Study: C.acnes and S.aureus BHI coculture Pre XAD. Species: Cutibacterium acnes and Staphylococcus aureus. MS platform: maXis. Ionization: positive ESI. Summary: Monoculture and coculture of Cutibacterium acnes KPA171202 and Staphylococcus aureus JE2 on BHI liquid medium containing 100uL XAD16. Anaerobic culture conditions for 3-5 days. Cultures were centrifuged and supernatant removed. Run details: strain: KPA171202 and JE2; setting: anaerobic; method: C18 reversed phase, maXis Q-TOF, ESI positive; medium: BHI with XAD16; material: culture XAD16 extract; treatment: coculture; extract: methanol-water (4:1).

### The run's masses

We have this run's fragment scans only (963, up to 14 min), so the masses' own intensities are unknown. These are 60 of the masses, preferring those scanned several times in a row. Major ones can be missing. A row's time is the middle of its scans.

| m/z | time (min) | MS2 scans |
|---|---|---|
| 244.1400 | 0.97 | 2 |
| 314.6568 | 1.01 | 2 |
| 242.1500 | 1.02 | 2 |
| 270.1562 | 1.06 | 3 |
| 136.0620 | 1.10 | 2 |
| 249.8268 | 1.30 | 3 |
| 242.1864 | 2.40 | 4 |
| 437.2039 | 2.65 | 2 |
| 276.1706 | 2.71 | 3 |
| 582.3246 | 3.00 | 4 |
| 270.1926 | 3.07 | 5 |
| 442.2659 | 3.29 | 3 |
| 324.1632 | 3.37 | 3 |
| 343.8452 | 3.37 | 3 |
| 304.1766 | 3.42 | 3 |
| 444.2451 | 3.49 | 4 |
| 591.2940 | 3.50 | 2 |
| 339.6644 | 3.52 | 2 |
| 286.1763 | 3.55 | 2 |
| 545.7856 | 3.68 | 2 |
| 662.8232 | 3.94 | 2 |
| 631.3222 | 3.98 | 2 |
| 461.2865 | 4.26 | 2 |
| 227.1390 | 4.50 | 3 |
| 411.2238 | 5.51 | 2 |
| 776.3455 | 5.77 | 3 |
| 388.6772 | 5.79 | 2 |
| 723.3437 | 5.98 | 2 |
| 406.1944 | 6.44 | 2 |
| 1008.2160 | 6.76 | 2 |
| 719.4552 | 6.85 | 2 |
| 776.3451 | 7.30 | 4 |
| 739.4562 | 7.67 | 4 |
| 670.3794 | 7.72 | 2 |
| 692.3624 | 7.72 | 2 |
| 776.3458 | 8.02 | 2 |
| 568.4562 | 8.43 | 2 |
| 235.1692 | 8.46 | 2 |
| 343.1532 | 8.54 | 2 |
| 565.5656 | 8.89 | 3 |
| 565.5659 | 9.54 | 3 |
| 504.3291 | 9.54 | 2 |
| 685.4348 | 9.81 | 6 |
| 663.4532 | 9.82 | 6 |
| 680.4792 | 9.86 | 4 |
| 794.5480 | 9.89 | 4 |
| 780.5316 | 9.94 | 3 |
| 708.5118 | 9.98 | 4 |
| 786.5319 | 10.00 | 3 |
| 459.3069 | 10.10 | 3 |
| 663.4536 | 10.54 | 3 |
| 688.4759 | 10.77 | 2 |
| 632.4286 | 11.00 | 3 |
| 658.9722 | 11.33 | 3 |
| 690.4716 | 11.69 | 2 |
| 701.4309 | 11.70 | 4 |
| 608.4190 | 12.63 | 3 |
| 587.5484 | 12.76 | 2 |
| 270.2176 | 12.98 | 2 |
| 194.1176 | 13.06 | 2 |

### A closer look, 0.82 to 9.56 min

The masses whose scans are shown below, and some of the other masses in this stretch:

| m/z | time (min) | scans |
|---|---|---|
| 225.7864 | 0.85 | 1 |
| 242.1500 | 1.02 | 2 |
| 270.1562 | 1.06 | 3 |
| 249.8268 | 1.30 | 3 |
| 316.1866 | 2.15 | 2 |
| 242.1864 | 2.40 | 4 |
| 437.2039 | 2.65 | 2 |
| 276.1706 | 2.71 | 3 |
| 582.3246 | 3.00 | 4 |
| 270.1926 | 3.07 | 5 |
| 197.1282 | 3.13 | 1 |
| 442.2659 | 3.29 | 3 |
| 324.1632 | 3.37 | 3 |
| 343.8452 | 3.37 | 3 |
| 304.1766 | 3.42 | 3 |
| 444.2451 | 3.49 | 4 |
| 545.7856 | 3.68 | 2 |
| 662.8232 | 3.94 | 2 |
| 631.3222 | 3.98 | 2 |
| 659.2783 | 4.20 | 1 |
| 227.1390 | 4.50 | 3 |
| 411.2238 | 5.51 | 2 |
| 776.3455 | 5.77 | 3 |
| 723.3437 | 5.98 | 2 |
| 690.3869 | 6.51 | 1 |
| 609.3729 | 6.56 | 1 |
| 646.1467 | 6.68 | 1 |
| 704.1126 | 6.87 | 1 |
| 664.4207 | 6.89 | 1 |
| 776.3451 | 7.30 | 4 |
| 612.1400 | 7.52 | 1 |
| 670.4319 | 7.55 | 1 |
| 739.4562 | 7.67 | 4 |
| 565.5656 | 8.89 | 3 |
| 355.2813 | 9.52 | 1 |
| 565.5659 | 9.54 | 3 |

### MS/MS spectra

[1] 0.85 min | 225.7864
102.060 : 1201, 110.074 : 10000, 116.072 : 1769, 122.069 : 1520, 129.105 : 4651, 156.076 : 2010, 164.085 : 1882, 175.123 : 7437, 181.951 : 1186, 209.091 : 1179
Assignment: Unknown.

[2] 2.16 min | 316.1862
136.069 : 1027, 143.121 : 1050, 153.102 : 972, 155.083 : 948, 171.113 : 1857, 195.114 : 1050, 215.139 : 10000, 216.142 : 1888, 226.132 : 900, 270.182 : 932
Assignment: Ion formula probably C14H26N3O5+. Estimated probability 0.59.
Peaks:
  153.102 C8H13N2O+
  171.113 C8H15N2O2+
  215.139 C10H19N2O3+
  270.182 C13H24N3O3+ loss of CH2O2

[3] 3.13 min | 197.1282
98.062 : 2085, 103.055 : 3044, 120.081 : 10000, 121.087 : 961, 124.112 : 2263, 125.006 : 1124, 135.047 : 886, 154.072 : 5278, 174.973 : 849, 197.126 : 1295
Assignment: Ion formula probably C10H17N2O2+. Estimated probability 0.80.
Peaks:
  103.055 C8H7+
  120.081 C8H10N+ loss of C2H7NO2
  124.112 C8H14N+ loss of C2H3NO2

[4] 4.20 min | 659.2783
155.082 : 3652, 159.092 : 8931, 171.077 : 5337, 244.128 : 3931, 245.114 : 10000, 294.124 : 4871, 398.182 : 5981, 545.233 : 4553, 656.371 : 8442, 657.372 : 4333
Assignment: Likely NC(=O)CCC(NC(=O)C(CC(=O)O)NC(=O)C(Cc1c[nH]c2ccccc12)NC(=O)C1CCCN1C(=O)C(N)CC(N)=O)C(=O)O or a close isomer (C29H38N8O10, [M+H]+). Estimated probability 0.75. Likely class: Polypeptides.
Peaks:
  155.082 C7H11N2O2+
  159.092 C10H11N2+
  171.077 C7H11N2O3+
  294.124 C17H16N3O2+

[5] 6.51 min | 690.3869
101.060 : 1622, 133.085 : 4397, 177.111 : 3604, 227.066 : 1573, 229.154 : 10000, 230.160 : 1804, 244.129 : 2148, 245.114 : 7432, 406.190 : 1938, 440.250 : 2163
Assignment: Low-mass fragments fit 101.060 C5H9O2+.

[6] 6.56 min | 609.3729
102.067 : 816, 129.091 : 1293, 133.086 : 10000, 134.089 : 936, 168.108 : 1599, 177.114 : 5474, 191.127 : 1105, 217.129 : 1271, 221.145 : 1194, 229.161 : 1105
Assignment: Low-mass fragments fit 133.086 C6H13O3+, 129.091 C7H13O2+. Commonly read as 133.086 (polyethylene glycol unit), though other structures fit.

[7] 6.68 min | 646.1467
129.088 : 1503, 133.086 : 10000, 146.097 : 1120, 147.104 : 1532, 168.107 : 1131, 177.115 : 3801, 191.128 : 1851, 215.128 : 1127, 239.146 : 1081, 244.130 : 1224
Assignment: Low-mass fragments fit 146.097 C10H12N+, 133.086 C6H13O3+. Commonly read as 133.086 (polyethylene glycol unit), though other structures fit.

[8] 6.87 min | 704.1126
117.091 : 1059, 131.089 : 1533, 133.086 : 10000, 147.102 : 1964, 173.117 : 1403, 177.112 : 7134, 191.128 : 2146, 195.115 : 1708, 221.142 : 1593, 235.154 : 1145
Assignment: Low-mass fragments fit 147.102 C7H15O3+, 133.086 C6H13O3+, 117.091 C6H13O2+. Commonly read as 133.086 (polyethylene glycol unit), though other structures fit.

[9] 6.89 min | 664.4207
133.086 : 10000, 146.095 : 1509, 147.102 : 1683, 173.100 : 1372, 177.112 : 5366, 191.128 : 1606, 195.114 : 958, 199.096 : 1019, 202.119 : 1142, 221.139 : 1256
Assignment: Low-mass fragments fit 147.102 C7H15O3+, 133.086 C6H13O3+. Commonly read as 133.086 (polyethylene glycol unit), though other structures fit.

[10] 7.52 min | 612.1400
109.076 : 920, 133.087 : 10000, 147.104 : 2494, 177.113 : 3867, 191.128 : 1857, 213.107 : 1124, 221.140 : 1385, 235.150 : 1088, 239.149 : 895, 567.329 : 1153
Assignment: Low-mass fragments fit 133.087 C6H13O3+, 109.076 C6H9N2+. Commonly read as 133.087 (polyethylene glycol unit), though other structures fit.

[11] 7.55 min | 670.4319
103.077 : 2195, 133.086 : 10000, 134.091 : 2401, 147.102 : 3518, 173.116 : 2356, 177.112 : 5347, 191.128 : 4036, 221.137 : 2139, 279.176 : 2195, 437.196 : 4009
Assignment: Low-mass fragments fit 147.102 C7H15O3+, 133.086 C6H13O3+. Commonly read as 133.086 (polyethylene glycol unit), though other structures fit.

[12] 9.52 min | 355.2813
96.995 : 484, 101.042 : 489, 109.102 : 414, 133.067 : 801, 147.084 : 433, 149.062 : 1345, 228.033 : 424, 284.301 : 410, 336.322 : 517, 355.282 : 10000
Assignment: Low-mass fragments fit 109.102 C8H13+.

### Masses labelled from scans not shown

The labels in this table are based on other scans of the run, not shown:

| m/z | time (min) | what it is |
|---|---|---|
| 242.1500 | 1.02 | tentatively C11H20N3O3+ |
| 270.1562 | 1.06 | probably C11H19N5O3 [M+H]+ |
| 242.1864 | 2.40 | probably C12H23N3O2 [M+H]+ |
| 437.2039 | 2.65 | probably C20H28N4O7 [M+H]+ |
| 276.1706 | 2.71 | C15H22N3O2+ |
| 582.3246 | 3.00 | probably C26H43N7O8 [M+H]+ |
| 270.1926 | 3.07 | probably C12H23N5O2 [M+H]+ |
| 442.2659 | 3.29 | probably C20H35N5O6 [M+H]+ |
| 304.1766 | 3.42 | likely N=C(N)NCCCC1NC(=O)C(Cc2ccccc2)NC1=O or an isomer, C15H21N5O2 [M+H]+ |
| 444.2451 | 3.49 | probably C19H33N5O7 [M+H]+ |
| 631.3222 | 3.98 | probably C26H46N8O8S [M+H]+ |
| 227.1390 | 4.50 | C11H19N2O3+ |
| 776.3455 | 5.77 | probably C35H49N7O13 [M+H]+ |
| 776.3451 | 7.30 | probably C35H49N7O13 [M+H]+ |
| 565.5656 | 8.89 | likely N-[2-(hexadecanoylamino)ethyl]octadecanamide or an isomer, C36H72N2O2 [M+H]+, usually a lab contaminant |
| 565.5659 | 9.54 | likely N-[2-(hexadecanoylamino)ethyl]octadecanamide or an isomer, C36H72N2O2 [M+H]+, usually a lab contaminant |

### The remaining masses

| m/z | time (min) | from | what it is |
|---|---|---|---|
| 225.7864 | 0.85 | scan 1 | unlabelled |
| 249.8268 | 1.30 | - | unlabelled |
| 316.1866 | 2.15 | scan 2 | tentatively C14H26N3O5+ |
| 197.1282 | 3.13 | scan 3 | tentatively C10H17N2O2+ |
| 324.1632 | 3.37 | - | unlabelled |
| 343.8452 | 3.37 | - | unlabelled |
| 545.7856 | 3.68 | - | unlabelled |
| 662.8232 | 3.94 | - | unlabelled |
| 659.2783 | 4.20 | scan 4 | likely NC(=O)CCC(NC(=O)C(CC(=O)O)NC(=O)C(Cc1c[nH]c2ccccc12)NC(=O)C1CCCN1C(=O)C(N)CC(N)=O)C(=O)O or an isomer, C29H38N8O10 [M+H]+ |
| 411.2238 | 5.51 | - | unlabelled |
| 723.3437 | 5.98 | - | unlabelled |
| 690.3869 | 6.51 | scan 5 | unlabelled |
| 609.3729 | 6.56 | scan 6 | unlabelled |
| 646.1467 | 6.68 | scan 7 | unlabelled |
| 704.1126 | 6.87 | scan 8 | unlabelled |
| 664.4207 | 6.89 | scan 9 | unlabelled |
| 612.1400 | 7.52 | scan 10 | unlabelled |
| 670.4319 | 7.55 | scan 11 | unlabelled |
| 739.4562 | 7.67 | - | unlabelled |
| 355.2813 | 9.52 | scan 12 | unlabelled |